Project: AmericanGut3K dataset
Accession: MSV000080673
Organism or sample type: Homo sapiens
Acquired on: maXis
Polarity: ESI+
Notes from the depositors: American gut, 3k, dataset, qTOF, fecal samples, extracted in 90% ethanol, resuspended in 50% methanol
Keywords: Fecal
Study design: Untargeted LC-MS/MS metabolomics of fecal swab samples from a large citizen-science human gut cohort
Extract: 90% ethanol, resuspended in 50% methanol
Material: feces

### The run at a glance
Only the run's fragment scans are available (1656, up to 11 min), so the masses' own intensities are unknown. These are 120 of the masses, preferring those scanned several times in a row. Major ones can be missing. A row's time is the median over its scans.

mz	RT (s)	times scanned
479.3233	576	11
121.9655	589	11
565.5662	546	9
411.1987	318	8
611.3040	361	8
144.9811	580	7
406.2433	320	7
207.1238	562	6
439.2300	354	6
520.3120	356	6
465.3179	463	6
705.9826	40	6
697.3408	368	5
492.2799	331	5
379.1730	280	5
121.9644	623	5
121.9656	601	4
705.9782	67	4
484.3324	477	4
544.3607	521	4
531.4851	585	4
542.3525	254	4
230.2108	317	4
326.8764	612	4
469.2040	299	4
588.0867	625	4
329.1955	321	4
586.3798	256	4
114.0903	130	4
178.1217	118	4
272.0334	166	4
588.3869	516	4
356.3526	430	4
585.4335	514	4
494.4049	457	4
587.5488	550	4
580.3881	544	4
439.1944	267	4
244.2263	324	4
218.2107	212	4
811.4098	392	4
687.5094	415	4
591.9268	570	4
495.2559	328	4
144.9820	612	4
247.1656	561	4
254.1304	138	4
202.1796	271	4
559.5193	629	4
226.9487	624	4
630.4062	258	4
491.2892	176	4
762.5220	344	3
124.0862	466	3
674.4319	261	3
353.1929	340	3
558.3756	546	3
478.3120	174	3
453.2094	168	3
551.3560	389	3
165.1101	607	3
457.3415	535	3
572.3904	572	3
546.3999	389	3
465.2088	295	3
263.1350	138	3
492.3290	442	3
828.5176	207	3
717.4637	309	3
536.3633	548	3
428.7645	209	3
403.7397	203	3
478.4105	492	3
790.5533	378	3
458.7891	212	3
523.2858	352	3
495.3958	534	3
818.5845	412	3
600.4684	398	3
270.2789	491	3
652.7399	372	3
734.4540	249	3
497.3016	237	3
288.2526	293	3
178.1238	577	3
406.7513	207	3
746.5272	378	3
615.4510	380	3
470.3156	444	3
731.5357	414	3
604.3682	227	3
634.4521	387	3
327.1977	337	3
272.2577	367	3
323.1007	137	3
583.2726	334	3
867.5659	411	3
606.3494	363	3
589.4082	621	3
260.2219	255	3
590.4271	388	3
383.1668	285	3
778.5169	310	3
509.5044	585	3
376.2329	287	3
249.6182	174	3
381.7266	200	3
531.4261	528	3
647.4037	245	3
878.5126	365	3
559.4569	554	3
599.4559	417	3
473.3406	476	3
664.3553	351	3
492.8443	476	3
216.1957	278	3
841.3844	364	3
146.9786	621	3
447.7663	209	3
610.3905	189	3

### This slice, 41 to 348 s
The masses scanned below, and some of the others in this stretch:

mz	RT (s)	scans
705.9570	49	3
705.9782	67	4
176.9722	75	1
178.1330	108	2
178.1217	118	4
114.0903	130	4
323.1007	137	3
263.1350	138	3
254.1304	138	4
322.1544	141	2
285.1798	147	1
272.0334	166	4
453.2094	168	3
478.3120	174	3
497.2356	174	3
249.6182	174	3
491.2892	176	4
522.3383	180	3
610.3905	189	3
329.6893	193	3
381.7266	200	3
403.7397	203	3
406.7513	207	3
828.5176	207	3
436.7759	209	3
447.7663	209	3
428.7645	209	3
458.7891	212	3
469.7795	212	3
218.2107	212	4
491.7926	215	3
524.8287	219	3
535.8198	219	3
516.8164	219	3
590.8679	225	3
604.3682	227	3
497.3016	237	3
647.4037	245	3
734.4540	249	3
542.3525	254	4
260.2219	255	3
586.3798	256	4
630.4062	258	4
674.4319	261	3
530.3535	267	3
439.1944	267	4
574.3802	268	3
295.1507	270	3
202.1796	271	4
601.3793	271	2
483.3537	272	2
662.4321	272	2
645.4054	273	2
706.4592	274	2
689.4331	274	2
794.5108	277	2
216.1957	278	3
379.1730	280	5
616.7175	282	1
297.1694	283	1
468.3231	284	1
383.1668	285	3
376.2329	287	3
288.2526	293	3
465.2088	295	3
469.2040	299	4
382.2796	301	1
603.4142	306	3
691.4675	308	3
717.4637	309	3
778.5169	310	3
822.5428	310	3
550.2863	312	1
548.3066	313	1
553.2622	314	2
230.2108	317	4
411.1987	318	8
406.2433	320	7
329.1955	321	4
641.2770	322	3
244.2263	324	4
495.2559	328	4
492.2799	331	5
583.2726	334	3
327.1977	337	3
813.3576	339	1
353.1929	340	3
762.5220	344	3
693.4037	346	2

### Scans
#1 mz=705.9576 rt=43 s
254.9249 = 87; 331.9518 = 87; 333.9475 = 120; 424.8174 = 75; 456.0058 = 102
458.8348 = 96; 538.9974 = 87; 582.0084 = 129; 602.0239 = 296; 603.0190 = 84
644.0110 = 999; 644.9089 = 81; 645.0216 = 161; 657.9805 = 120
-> C14H16FKN7O19P2+ fits the precursor's mass; [M+K]+ of C14H16FN7O19P2. Structure not assigned.
Assigned peaks:
- 458.8348 = C2H2KN2O19P2+
- 644.9089 = C12H9FKN6O18P2+ loss of C2H7NO

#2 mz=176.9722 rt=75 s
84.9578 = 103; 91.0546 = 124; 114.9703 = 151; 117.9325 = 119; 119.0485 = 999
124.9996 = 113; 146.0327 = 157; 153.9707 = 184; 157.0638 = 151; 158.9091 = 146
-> Tentative composition CH7O6P2+. This scan alone may not settle the call. Much of the strong signal is not assigned to this ion.

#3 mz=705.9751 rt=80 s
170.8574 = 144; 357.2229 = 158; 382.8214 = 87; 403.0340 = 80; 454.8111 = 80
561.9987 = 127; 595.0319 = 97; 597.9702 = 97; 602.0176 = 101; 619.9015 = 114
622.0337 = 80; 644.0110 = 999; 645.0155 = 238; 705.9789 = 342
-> Best formula C19H22FNO20S2 as [M+K]+; not identified further.
Assigned peaks:
- 595.0319 = C19H21FKO18+
- 602.0176 = C17H22FKNO17S+
- 619.9015 = C14H12FKNO19S2+ loss of C5H10O
- 622.0337 = C18H21FNO20S+ loss of CHKS
- 644.0110 = C19H22FKO19S+•

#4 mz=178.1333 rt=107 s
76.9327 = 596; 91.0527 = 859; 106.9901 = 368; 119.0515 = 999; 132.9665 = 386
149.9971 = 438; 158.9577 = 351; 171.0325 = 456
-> Tentative composition C10H16N3+.

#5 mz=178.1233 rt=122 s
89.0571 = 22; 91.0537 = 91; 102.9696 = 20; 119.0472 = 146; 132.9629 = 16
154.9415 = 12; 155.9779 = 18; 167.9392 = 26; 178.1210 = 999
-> Ion formula C11H16NO+; adduct and structure open. This scan alone may not settle the call.

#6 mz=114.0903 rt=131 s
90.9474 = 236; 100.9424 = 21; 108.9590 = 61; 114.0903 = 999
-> Likely inorganic or metal-containing ion. This scan alone may not settle the call.

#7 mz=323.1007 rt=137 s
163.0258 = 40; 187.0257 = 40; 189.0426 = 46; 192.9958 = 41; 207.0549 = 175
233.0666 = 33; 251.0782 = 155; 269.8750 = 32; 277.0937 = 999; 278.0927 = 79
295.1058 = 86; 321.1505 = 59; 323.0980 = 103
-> Tentatively CC(C)(C)c1onc(OCP(=O)(O)O)c1CC(N)C(=O)O (C11H19N2O7P, [M+H]+). This scan alone may not settle the call.
Assigned peaks:
- 163.0258 = C4H8N2O3P+
- 187.0257 = C6H8N2O3P+
- 189.0426 = C6H10N2O3P+
- 251.0782 = C8H16N2O5P+ loss of C3H4O2
- 277.0937 = C10H18N2O5P+ loss of CH2O2
- 295.1058 = C10H20N2O6P+ loss of CO
- 323.0980 = precursor
Chance of each structure for C11H19N2O7P [M+H]+:
- CC(C)(C)c1onc(OCP(=O)(O)O)c1CC(N)C(=O)O, p=0.66
- none of these, p=0.34

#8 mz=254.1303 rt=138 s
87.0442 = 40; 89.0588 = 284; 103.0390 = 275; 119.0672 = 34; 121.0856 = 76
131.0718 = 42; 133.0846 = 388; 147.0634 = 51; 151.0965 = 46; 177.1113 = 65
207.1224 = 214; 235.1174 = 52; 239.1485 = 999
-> Formula: undetermined. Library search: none.

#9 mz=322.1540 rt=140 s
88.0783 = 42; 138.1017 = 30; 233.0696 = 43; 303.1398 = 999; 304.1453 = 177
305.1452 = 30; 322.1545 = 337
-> Tentative composition C19H20N3O2+. This scan alone may not settle the call.

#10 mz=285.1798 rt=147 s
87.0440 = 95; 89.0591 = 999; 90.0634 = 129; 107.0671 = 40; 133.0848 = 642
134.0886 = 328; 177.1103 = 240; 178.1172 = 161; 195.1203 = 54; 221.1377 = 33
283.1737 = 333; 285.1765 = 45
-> Tentative composition C14H25N2O4+. This ion alone may not settle the call.
Assigned peaks:
- 87.0440 = C4H7O2+

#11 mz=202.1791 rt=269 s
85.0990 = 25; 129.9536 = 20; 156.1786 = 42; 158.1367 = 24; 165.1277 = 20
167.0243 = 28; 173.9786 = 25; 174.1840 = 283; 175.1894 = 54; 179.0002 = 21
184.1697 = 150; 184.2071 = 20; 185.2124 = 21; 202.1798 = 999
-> Likely formula C11H23NO2 ([M+H]+, ion C11H24NO2+). This scan alone may not settle the call.
Assigned peaks:
- 174.1840 = C10H24NO+ loss of CO
- 184.1697 = C11H22NO+ loss of H2O
- 202.1798 = precursor

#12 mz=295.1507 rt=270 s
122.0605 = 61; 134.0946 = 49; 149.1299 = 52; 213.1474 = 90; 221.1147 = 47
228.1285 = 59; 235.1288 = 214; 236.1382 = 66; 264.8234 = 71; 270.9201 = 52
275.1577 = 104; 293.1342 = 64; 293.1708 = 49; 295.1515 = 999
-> Tentative composition C14H24NaO5+. This scan alone may not settle the call.

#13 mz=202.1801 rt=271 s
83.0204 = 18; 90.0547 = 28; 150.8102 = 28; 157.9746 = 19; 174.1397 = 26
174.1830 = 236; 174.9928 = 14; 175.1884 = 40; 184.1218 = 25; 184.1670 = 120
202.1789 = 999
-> Ion formula C11H24NO2+; adduct and structure open. This scan alone may not settle the call.

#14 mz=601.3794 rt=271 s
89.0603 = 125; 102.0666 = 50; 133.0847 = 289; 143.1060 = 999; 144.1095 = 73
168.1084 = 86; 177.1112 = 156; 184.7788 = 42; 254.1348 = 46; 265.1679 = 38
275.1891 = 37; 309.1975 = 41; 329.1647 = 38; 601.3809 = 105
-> Tentative composition C28H57O13+.
Assigned peaks:
- 89.0603 = C4H9O2+
- 133.0847 = C6H13O3+
- 143.1060 = C8H15O2+
- 601.3809 = precursor
Chance of each structure for C28H56O13 [M+H]+:
- CCCCCC(=O)OCCOCCOCCOCCOCCOCCOCCOCCOCCOCCOCCO, p=0.48
- none of these, p=0.52

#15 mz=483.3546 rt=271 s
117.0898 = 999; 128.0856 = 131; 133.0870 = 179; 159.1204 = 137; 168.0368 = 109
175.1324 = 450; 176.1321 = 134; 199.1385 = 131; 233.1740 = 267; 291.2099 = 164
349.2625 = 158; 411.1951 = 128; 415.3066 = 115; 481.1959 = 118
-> Tentatively PPG (8), CC(O)COC(C)COC(C)COC(C)COC(C)COC(C)COC(C)COC(C)CO (C24H50O9, [M+H]+). Likely class: Organooxygen compounds.
Assigned peaks:
- 117.0898 = C6H13O2+
- 175.1324 = C9H19O3+
- 233.1740 = C12H25O4+
- 415.3066 = C23H43O6+
Chance of each structure for C24H50O9 [M+H]+:
- PPG (8), CC(O)COC(C)COC(C)COC(C)COC(C)COC(C)COC(C)COC(C)CO, p=0.70
- none of these, p=0.30

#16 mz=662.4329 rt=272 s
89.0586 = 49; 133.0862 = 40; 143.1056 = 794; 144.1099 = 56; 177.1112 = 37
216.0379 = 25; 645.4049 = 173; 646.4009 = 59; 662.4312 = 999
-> Tentatively CCCCCC(=O)OCCOCCOCCOCCOCCOCCOCCOCCOCCOCCOCCOCCO (C30H60O14, [M+NH4]+). Likely class: Fatty Acyls.
Assigned peaks:
- 89.0586 = C4H9O2+
- 133.0862 = C6H13O3+
- 143.1056 = C8H15O2+
- 645.4049 = C30H61O14+ loss of NH3
- 646.4009 = C29H60NO14+ loss of CH4
- 662.4312 = precursor
Chance of each structure for C30H60O14 [M+NH4]+:
- CCCCCC(=O)OCCOCCOCCOCCOCCOCCOCCOCCOCCOCCOCCOCCO, p=0.68
- none of these, p=0.32

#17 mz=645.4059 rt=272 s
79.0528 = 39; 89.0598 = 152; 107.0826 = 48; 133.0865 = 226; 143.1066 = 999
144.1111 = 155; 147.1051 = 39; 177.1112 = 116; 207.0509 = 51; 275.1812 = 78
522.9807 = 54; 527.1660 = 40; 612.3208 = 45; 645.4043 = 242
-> Comes out with scan 16, and the two masses fit one molecule, C30H60O14, as [M+NH4]+ there and [M+H]+ here. The ion is then C30H61O14+.
Assigned peaks:
- 89.0598 = C4H9O2+
- 133.0865 = C6H13O3+
- 143.1066 = C8H15O2+
- 645.4043 = precursor

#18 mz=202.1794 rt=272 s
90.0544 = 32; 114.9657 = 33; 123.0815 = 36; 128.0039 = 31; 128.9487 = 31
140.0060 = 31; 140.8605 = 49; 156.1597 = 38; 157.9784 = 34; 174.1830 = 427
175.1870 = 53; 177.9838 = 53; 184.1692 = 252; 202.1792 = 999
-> Ion formula C11H24NO2+; adduct and structure open. This scan alone may not settle the call.

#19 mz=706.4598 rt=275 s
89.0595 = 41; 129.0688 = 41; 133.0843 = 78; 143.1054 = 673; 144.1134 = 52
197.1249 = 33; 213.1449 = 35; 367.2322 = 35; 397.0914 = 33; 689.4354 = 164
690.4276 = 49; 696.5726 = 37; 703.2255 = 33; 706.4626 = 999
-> Low-mass fragments fit 129.0688 C10H9+, 89.0595 C4H9O2+. Formula: undetermined. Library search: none.

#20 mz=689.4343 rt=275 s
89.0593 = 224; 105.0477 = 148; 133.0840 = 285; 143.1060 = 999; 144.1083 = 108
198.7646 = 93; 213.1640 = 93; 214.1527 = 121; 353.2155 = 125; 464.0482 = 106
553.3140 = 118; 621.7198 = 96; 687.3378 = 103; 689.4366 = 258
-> Tentative composition C32H65O15+. This ion alone may not settle the call.
Assigned peaks:
- 89.0593 = C4H9O2+
- 143.1060 = C8H15O2+
- 213.1640 = C16H21+
- 353.2155 = C16H33O8+
- 689.4366 = precursor

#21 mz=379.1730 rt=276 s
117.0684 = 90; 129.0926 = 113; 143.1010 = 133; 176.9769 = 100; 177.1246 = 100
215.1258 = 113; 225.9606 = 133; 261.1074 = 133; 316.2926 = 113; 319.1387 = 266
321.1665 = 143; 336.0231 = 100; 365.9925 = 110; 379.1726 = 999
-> Ion formula C18H28NaO7+; adduct and structure open. This scan alone may not settle the call.

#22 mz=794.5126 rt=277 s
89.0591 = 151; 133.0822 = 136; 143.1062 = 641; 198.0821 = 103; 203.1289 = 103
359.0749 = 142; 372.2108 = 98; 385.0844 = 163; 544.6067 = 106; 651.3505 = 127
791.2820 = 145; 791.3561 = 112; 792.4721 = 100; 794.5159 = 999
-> Low-mass fragments fit 89.0591 C4H9O2+. Formula: undetermined. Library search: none.

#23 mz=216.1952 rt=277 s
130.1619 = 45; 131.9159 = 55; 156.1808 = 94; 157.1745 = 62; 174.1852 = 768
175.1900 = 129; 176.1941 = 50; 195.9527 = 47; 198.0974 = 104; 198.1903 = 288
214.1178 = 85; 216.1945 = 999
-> Ion formula C12H26NO2+; adduct and structure open. This scan alone may not settle the call.
Assigned peaks:
- 174.1852 = C10H24NO+ loss of C2H2O
- 216.1945 = precursor

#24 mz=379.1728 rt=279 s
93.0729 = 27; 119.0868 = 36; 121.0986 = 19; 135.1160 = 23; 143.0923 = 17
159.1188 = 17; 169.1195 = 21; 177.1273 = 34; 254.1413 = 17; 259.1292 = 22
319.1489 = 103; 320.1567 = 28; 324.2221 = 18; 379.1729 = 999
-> Tentative composition C18H28NaO7+.
Assigned peaks:
- 135.1160 = C10H15+
- 169.1195 = C8H18NaO2+
- 177.1273 = C12H17O+
- 259.1292 = C14H20NaO3+
- 319.1489 = C16H24NaO5+ loss of C2H4O2
- 320.1567 = C16H25NaO5+•
- 379.1729 = precursor

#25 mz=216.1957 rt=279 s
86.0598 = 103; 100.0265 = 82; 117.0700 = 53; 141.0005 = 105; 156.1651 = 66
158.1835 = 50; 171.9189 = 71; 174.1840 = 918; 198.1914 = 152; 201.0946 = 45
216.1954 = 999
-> Tentative composition C12H26NO2+.
Assigned peaks:
- 86.0598 = C4H8NO+
- 174.1840 = C10H24NO+ loss of C2H2O
- 216.1954 = precursor
Chance of each structure for C12H25NO2 [M+H]+:
- 4-(hexylamino)butyl acetate, CCCCCCNCCCCOC(C)=O, p=0.12
- N-(9-methoxynonyl)acetamide, COCCCCCCCCCNC(C)=O, p=0.09
- N-heptyl-N-(2-methoxyethyl)acetamide, CCCCCCCN(CCOC)C(C)=O, p=0.04
- none of these, p=0.75

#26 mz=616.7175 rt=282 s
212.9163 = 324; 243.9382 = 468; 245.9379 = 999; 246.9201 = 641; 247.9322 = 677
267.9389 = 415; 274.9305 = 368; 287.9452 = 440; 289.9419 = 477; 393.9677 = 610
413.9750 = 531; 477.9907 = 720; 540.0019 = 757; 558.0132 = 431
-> Likely inorganic or metal-containing ion.

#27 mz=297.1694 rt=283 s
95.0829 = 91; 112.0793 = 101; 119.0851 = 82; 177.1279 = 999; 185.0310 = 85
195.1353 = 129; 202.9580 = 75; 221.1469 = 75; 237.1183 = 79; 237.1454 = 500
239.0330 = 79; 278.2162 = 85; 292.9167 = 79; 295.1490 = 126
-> Tentative composition C16H25O5+.
Assigned peaks:
- 119.0851 = C9H11+
- 177.1279 = C12H17O+

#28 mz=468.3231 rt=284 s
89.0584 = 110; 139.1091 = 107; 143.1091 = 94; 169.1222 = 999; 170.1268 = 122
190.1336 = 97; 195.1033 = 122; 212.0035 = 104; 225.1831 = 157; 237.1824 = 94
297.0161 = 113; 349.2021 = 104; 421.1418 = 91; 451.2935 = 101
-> Tentative formulas, best first: C28H42N3O3+, score 0.29. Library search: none.

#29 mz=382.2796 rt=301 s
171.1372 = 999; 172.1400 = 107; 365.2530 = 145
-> Likely formula C18H36O7 ([M+NH4]+, ion C18H40NO7+). Likely class: Fatty Acyls.
Assigned peaks:
- 171.1372 = C10H19O2+
- 365.2530 = C18H37O7+ loss of NH3
Chance of each structure for C18H36O7 [M+NH4]+:
- CCCCCCCC(=O)OCCOCCOCCOCCOCCO, p=0.46
- none of these, p=0.54

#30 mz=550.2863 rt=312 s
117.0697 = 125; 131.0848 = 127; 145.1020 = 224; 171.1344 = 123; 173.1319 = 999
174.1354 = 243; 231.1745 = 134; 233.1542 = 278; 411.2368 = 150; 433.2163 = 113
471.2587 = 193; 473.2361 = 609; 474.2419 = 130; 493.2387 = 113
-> Tentative composition C25H44NO12+. This scan alone may not settle the call.
Assigned peaks:
- 117.0697 = C9H9+
- 131.0848 = C10H11+
- 173.1319 = C13H17+
- 231.1745 = C16H23O+
- 233.1542 = C15H21O2+
- 411.2368 = C22H35O7+
- 471.2587 = C24H39O9+ loss of CH5NO3
- 473.2361 = C23H37O10+ loss of C2H7NO2

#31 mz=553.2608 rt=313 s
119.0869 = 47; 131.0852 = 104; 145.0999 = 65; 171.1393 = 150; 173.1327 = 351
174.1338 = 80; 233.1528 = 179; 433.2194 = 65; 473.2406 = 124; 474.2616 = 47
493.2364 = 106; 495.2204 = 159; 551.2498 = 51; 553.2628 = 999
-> Tentative composition C26H42NaO11+. This scan alone may not settle the call.

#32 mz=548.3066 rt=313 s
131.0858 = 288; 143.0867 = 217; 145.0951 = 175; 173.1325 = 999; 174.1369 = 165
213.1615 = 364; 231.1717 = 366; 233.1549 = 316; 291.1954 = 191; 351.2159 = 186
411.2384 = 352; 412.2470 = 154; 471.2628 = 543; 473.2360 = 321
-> Tentative composition C26H46NO11+. This ion alone may not settle the call.
Assigned peaks:
- 131.0858 = C10H11+
- 173.1325 = C13H17+
- 291.1954 = C18H27O3+
- 351.2159 = C20H31O5+
- 411.2384 = C22H35O7+
- 412.2470 = C25H34NO4+
- 473.2360 = C23H37O10+ loss of C3H9NO

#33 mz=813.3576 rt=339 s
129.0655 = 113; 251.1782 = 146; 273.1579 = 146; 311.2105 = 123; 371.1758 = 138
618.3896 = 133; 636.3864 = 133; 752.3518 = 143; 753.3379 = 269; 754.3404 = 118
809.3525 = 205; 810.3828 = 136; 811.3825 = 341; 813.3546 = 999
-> Mass differences fit C2H4O2 to 753.3379. Low-mass fragments fit 129.0655 C5H9N2O2+. Formula: undetermined. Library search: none.

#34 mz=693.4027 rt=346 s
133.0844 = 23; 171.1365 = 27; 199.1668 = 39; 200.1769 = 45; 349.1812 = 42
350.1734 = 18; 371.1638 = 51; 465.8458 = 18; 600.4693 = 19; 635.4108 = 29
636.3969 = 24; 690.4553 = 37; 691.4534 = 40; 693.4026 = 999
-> C40H50FN8O2+ fits the precursor's mass; [M+H]+ of C40H49FN8O2. Structure not assigned.
Assigned peaks:
- 199.1668 = C8H19N6+
- 349.1812 = C21H22FN4+
- 635.4108 = C39H50FN7+•
- 636.3969 = C38H50N7O2+ loss of C2FN
- 693.4026 = precursor

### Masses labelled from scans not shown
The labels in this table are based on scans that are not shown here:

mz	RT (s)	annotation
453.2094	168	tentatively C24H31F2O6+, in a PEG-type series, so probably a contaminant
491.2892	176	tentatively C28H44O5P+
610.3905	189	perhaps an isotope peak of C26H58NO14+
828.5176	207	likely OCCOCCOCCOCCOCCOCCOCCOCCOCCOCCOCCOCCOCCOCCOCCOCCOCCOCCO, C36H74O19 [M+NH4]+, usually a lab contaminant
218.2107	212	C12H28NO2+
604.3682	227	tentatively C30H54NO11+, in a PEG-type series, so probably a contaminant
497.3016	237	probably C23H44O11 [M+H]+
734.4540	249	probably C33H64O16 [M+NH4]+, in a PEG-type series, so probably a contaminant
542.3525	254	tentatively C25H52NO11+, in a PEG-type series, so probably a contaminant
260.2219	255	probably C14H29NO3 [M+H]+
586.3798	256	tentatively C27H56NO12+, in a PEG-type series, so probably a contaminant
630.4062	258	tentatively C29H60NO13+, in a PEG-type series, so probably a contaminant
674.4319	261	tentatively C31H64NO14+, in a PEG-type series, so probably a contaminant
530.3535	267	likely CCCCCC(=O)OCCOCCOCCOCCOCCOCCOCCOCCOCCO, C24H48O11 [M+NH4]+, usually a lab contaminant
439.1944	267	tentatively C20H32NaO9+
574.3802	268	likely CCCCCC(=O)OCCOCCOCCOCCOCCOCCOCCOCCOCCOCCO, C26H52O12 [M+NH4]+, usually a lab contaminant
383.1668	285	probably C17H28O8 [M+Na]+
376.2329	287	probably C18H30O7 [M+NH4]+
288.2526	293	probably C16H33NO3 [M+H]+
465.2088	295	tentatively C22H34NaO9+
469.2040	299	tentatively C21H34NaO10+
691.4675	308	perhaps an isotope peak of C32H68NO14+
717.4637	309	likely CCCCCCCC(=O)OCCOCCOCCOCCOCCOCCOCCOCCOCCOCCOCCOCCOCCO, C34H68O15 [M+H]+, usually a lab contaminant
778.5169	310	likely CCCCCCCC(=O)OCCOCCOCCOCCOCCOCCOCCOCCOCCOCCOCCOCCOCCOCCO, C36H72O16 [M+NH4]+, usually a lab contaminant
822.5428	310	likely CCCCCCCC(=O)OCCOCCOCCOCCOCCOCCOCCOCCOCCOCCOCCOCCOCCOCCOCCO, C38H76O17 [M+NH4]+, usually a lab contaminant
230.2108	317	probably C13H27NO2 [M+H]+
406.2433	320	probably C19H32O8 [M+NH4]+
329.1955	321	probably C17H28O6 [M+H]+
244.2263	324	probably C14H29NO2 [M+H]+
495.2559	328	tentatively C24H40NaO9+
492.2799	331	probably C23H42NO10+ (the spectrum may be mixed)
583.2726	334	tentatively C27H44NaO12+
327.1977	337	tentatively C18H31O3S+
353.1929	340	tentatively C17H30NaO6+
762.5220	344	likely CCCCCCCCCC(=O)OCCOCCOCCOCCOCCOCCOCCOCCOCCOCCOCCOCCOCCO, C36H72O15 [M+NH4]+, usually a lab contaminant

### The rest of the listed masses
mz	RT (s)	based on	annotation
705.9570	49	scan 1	probably C14H16FN7O19P2 [M+K]+
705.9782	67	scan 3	probably C19H22FNO20S2 [M+K]+
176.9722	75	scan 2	tentatively CH7O6P2+ (the spectrum may be mixed)
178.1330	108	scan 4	tentatively C10H16N3+
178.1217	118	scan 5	probably C11H16NO+
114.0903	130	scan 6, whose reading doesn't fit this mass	unassigned
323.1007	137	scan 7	tentatively CC(C)(C)c1onc(OCP(=O)(O)O)c1CC(N)C(=O)O, C11H19N2O7P [M+H]+
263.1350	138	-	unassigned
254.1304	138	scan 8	unassigned
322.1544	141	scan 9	tentatively C19H20N3O2+
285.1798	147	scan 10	tentatively C14H25N2O4+
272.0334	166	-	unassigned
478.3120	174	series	likely a PEG-type polymer or detergent, in a series with steps of C2H4O
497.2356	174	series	likely a PEG-type polymer or detergent, in a series with steps of C2H4O
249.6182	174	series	likely a PEG-type polymer or detergent, in a series with steps of C2H4O
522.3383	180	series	likely a PEG-type polymer or detergent, in a series with steps of C2H4O
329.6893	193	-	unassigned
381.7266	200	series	likely a PEG-type polymer or detergent, in a series with steps of C2H4O
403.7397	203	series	likely a PEG-type polymer or detergent, in a series with steps of C2H4O
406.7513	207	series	likely a PEG-type polymer or detergent, in a series with steps of C2H4O
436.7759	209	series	likely a PEG-type polymer or detergent, in a series with steps of C2H4O
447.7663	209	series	likely a PEG-type polymer or detergent, in a series with steps of C2H4O
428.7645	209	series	likely a PEG-type polymer or detergent, in a series with steps of C2H4O
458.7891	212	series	likely a PEG-type polymer or detergent, in a series with steps of C2H4O
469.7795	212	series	likely a PEG-type polymer or detergent, in a series with steps of C2H4O
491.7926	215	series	likely a PEG-type polymer or detergent, in a series with steps of C2H4O
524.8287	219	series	likely a PEG-type polymer or detergent, in a series with steps of C2H4O
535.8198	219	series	likely a PEG-type polymer or detergent, in a series with steps of C2H4O
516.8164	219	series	likely a PEG-type polymer or detergent, in a series with steps of C2H4O
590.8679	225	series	likely a PEG-type polymer or detergent, in a series with steps of C2H4O
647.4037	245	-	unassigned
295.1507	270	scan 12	tentatively C14H24NaO5+
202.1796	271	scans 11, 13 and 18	probably C11H23NO2 [M+H]+
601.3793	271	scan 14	tentatively C28H57O13+, in a PEG-type series, so probably a contaminant
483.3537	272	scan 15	tentatively PPG (8), C24H50O9 [M+H]+, usually a lab contaminant
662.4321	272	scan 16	tentatively CCCCCC(=O)OCCOCCOCCOCCOCCOCCOCCOCCOCCOCCOCCOCCO, C30H60O14 [M+NH4]+, usually a lab contaminant
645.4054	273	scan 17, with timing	probably [M+H]+ of the molecule that gives 662.4321 (C30H60O14), usually a lab contaminant
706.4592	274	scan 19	unassigned
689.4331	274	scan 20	tentatively C32H65O15+, in a PEG-type series, so probably a contaminant
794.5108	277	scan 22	unassigned
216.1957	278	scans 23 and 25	probably C12H26NO2+
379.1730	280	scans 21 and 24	probably C18H28NaO7+
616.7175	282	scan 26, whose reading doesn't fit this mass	unassigned
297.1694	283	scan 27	tentatively C16H25O5+
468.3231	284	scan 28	unassigned
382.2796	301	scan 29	probably C18H36O7 [M+NH4]+
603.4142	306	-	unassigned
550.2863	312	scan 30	tentatively C25H44NO12+
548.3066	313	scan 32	tentatively C26H46NO11+
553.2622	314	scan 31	tentatively C26H42NaO11+
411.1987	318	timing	probably [M+Na]+ of the molecule that gives 406.2433 (C19H32O8)
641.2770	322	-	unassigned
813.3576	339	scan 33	unassigned
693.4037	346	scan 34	probably C40H49FN8O2 [M+H]+

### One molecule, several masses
- At 272 s, 2 masses probably come from one molecule, tentatively CCCCCC(=O)OCCOCCOCCOCCOCCOCCOCCOCCOCCOCCOCCOCCO (C30H60O14), usually a lab contaminant: 662.4321 [M+NH4]+ and 645.4054 [M+H]+.
- At 320 s, 2 masses probably come from one molecule, C19H32O8: 406.2433 [M+NH4]+ and 411.1987 [M+Na]+.